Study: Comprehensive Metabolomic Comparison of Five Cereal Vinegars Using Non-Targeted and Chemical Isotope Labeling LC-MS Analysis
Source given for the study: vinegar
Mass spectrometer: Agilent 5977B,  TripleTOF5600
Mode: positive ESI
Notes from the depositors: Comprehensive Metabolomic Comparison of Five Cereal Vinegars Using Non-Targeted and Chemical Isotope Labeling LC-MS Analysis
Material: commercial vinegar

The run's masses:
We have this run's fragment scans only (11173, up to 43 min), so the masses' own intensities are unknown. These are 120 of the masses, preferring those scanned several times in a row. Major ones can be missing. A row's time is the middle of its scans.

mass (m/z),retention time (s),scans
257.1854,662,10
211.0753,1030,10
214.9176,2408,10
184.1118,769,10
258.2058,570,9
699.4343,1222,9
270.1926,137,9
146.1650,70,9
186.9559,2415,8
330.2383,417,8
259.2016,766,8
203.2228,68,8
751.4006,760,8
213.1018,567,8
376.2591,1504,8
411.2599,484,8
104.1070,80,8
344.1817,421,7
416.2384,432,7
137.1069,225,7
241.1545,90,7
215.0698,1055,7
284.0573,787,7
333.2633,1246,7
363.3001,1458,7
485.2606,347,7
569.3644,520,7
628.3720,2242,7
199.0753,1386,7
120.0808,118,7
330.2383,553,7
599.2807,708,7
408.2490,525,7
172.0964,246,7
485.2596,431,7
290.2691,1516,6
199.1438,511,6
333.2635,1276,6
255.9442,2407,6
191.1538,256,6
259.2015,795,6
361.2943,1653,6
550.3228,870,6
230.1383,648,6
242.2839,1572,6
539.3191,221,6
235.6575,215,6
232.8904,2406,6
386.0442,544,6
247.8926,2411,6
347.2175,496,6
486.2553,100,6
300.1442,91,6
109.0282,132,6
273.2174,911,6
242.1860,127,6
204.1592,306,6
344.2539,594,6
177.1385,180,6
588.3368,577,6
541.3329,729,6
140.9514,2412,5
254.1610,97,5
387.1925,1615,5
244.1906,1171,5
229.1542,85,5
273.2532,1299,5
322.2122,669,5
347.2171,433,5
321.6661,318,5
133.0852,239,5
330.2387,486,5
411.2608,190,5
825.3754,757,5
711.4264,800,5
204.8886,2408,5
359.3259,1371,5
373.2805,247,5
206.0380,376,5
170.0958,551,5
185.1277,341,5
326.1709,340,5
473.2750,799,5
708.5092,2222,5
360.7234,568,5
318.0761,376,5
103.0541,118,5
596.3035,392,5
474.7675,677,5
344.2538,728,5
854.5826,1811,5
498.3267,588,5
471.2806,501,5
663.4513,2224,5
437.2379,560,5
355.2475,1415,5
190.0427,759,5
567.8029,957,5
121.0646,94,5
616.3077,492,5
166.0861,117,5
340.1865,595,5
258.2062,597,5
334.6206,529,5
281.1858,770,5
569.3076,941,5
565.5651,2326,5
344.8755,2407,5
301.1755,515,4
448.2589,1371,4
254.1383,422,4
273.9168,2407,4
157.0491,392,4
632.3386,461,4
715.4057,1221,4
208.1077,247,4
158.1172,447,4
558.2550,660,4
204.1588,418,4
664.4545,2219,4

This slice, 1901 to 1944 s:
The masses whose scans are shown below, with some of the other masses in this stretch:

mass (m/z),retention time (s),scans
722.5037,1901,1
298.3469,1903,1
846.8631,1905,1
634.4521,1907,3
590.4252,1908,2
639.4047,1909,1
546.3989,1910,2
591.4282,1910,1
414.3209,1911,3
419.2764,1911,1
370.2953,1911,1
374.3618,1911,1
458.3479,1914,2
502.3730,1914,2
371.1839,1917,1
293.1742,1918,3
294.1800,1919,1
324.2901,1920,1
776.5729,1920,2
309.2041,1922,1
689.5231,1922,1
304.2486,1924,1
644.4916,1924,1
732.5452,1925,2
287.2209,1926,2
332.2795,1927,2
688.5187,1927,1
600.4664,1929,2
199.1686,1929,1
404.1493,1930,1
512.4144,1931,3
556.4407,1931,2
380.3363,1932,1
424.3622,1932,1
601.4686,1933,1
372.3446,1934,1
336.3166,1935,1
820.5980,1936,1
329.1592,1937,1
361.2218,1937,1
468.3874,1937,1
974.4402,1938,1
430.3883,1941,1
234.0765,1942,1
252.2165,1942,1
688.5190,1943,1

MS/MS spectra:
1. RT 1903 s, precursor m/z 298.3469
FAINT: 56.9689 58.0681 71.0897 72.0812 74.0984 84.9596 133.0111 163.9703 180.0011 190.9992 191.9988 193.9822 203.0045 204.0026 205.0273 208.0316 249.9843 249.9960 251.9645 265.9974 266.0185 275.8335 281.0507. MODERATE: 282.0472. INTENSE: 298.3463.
Best ion formula, uncertain: C20H44N+.

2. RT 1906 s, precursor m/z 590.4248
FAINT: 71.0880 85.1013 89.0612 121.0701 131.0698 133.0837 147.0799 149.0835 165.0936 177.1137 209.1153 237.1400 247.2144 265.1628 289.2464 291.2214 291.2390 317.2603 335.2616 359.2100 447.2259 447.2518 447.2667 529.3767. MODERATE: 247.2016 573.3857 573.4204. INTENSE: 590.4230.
Best ion formula, uncertain: C31H60NO9+.

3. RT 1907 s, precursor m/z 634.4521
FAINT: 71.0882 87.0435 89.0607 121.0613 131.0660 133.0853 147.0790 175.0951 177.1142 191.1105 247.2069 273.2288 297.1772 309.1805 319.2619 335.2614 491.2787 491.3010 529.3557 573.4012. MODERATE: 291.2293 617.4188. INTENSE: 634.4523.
[M+NH4]+ of C33H60O10; best candidate, uncertain: Nonoxynol-9, CCCCCCCCCc1ccc(OCCOCCOCCOCCOCCOCCOCCOCCOCCO)cc1.

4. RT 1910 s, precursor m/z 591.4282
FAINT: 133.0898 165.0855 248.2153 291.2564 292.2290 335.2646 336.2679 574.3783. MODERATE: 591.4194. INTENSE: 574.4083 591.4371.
[M+NH4]+ of C31H56O9; best candidate, uncertain: CCCCCCCCCc1ccc(OCCOCCOCCOCCOCCOCCOCCOCCO)cc1. What was isolated is the M+1 isotope of that ion. Estimated probability 0.61.

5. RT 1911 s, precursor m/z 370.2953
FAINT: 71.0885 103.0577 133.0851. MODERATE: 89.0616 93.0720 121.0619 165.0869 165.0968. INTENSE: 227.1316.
Best ion formula, uncertain: C21H40NO4+. The call may need more than this one scan. Much of the strong signal is not assigned to this ion.

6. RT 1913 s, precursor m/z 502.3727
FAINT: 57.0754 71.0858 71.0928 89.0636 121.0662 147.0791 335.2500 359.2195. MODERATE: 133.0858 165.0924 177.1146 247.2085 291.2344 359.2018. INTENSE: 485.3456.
Best ion formula, uncertain: C27H52NO7+. The call may need more than this one scan. Estimated probability 0.60.
Peaks:
- 165.0924 C10H13O2+
- 485.3456 C27H49O7+ (loss of NH3)
Chance of each structure for C27H48O7 [M+NH4]+:
- 15% CCCCCCC(C)(C)c1ccc(OCCOCCOCCOCCOCCOCCO)cc1
- 11% CCCCCCCCCc1ccc(OCCOCCOCCOCCOCCOCCO)cc1
- 74% not listed

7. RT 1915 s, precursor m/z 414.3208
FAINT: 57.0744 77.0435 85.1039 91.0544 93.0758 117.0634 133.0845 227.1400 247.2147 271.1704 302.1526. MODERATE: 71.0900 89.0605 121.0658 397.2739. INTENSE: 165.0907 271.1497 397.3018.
Small ions: 121.0658 C8H9O+, 91.0544 C7H7+, 89.0605 C4H9O2+.

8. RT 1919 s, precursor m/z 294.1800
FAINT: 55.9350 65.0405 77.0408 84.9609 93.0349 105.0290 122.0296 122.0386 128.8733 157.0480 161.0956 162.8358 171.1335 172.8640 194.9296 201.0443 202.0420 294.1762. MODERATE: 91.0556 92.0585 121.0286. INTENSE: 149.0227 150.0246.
Best ion formula, uncertain: C15H24N3O3+. Estimated probability 0.57.
Peaks:
- 105.0290 C2H5N2O3+ (loss of C13H19N)
- 121.0286 C7H5O2+ (loss of C8H19N3O)
- 149.0227 C8H5O3+ (loss of C7H19N3)
- 161.0956 C11H13O+ (loss of C4H11N3O2)

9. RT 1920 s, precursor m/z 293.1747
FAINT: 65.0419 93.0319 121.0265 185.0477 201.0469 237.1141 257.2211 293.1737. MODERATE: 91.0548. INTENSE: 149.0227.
Best ion formula, uncertain: C17H25O4+. The call may need more than this one scan. Estimated probability 0.69.
Peaks:
- 91.0548 C7H7+
- 149.0227 C8H5O3+ (loss of C9H20O)
- 237.1141 C13H17O4+ (loss of C4H8)
- 293.1737 C17H25O4+ (precursor)
Chance of each structure for C17H24O4 [M+H]+:
- 8% monoisononyl phthalate, CC(C)CCCCCCOC(=O)c1ccccc1C(=O)O
- 5% 2-nonoxycarbonylbenzoic acid, CCCCCCCCCOC(=O)c1ccccc1C(=O)O
- 87% not listed

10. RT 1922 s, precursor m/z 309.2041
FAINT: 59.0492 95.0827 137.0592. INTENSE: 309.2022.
C16H30NaO4+; most likely C16H30O4 as [M+Na]+. No structure assigned. Estimated probability 0.89. Class: Fatty Acyls. Another ion of the same compound would help confirm this.
Peaks:
- 59.0492 C3H7O+
- 137.0592 C8H9O2+
- 309.2022 C16H30NaO4+ (precursor)

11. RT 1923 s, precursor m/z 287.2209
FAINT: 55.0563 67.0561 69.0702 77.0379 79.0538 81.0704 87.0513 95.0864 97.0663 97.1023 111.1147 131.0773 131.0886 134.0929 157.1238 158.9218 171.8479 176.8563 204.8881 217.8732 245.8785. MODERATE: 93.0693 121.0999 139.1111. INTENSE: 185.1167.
C16H31O4+; most likely C16H30O4 as [M+H]+. No structure assigned. Estimated probability 0.96. Class: Fatty Acyls.
Peaks:
- 69.0702 C5H9+
- 79.0538 C6H7+
- 93.0693 C7H9+
- 95.0864 C7H11+ (loss of C9H20O4)
- 97.1023 C7H13+ (loss of C9H18O4)
- 139.1111 C9H15O+ (loss of C7H16O3)
- 185.1167 C10H17O3+ (loss of C6H14O)

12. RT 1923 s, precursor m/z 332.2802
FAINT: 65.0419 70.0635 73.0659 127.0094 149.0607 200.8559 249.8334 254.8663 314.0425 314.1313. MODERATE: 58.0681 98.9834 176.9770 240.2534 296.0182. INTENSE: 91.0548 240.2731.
Small ions: 91.0548 C7H7+, 73.0659 C4H9O+.

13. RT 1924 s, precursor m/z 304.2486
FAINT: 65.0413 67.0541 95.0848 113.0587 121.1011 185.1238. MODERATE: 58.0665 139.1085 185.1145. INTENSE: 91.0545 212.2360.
Comes out with scan 11, and together they fit one molecule, C16H30O4, as [M+H]+ there and [M+NH4]+ here. So this ion is probably C16H34NO4+.
Peaks:
- 67.0541 C5H7+
- 91.0545 C7H7+
- 95.0848 C7H11+
- 113.0587 C6H9O2+
- 121.1011 C9H13+
- 212.2360 C14H30N+ (loss of C2H4O4)

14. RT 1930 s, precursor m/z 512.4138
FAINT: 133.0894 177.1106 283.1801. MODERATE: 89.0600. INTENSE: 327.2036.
C26H58NO8+; most likely C26H54O8 as [M+NH4]+. No structure assigned. Estimated probability 0.97. Class: Organooxygen compounds.
Peaks:
- 89.0600 C4H9O2+
- 327.2036 C14H31O8+ (loss of C12H27N)
Chance of each structure for C26H54O8 [M+NH4]+:
- 18% Dodecylheptaglycol, CCCCCCCCCCCCOCCOCCOCCOCCOCCOCCOCCO
- 7% CCCCCCCCCCC(C)OCCOCCOCCOCCOCCOCCOCCO (in silico)
- 6% CCCCCCCC(CCCC)OCCOCCOCCOCCOCCOCCOCCO
- 69% not listed

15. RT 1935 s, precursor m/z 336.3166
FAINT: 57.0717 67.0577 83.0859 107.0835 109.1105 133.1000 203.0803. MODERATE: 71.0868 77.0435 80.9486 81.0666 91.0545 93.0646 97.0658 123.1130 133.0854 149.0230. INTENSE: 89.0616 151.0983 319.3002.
Small ions: 97.0658 C6H9O+, 91.0545 C7H7+, 83.0859 C6H11+, 71.0868 C5H11+.

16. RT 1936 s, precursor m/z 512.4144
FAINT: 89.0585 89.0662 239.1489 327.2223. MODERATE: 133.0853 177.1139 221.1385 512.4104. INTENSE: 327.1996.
Composition C26H58NO8+; not identified further. Estimated probability 0.99. Class: Organooxygen compounds.
Peaks:
- 133.0853 C6H13O3+
- 177.1139 C11H15NO+•
- 221.1385 C10H21O5+
- 239.1489 C10H23O6+
- 327.1996 C14H31O8+ (loss of C12H27N)
- 512.4104 C26H58NO8+ (precursor)

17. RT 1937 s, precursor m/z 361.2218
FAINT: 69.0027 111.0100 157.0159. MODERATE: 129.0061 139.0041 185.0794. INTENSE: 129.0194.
[M+H]+, C18H32O7, CCCCOC(=O)CC(O)(CC(=O)OCCCC)C(=O)OCCCC, Tributyl citrate [level 2].
Peaks:
- 129.0194 C5H5O4+

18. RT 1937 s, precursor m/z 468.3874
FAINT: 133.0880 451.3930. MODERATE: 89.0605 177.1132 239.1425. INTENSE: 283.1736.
C24H54NO7+; most likely C24H50O7 as [M+NH4]+. No structure assigned. Estimated probability 0.93.
Peaks:
- 283.1736 C12H27O7+ (loss of C12H27N)
Chance of each structure for C24H50O7 [M+NH4]+:
- 35% Hexaethylene glycol monododecyl ether, CCCCCCCCCCCCOCCOCCOCCOCCOCCOCCO
- 8% CCCCCCCCCCC(C)OCCOCCOCCOCCOCCOCCO (in silico)
- 57% not listed

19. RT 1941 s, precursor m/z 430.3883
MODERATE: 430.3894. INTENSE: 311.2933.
Composition C25H52NO4+; not identified further. Estimated probability 0.93.
Peaks:
- 311.2933 C20H39O2+ (loss of C5H13NO2)
- 430.3894 C25H52NO4+ (precursor)
Chance of each structure for C25H52NO4 [M]+:
- 36% bis(2-hydroxyethyl)-methyl-(2-octadecanoyloxyethyl)azanium, CCCCCCCCCCCCCCCCCC(=O)OCC[N+](C)(CCO)CCO
- 64% not listed

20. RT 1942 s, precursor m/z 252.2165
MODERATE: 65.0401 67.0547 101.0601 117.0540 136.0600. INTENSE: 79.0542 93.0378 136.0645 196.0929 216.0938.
Not annotated.

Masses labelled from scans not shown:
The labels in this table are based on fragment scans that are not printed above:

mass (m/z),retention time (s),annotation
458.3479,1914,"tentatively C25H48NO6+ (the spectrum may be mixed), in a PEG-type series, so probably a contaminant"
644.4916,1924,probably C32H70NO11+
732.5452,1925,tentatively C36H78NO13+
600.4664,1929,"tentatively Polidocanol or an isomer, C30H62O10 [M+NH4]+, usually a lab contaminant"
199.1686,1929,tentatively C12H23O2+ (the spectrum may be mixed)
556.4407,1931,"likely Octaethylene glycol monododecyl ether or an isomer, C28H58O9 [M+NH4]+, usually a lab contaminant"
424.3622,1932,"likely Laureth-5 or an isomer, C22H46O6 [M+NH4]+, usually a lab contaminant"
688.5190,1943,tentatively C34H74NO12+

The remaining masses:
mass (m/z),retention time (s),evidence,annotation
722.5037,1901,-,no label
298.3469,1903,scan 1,tentatively C20H44N+
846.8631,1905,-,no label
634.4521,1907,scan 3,"tentatively Nonoxynol-9, C33H60O10 [M+NH4]+, usually a lab contaminant"
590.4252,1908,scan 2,"tentatively C31H60NO9+, in a PEG-type series, so probably a contaminant"
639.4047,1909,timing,"probably [M+Na]+ of the molecule that gives 634.4521 (tentatively Nonoxynol-9), usually a lab contaminant"
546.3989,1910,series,"likely an ethoxylated polymer, one of a series with steps of C2H4O"
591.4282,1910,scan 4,perhaps an isotope peak of C31H60NO9+
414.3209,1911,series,"likely an ethoxylated polymer, one of a series with steps of C2H4O"
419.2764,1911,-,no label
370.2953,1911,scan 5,tentatively C21H40NO4+ (the spectrum may be mixed)
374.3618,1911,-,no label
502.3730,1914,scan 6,"tentatively C27H52NO7+, in a PEG-type series, so probably a contaminant"
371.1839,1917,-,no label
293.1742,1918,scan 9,tentatively C17H25O4+
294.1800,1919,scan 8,tentatively C15H24N3O3+
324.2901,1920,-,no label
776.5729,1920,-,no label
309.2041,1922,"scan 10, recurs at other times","probably C16H30O4 [M+Na]+ (perhaps background, or a peak's tail)"
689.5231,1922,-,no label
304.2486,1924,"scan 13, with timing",probably [M+NH4]+ of the molecule that gives 287.2209 (C16H30O4)
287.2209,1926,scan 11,probably C16H30O4 [M+H]+
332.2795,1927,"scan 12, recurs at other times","no label (perhaps background, or a peak's tail)"
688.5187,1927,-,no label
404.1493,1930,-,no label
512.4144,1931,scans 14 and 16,probably C26H54O8 [M+NH4]+
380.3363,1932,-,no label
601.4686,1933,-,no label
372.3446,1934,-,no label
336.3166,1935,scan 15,no label
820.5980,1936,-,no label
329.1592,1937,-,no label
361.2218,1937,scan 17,"putatively Tributyl citrate, C18H32O7 [M+H]+, usually a lab contaminant"
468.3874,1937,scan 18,probably C24H50O7 [M+NH4]+
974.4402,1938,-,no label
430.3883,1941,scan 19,C25H52NO4+
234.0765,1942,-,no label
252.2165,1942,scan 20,no label

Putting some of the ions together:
- At 1907 s, 2 masses probably come from one molecule, tentatively Nonoxynol-9 (C33H60O10), usually a lab contaminant: 634.4521 [M+NH4]+ and 639.4047 [M+Na]+.
- At 1926 s, 2 masses probably come from one molecule, C16H30O4: 287.2209 [M+H]+ and 304.2486 [M+NH4]+.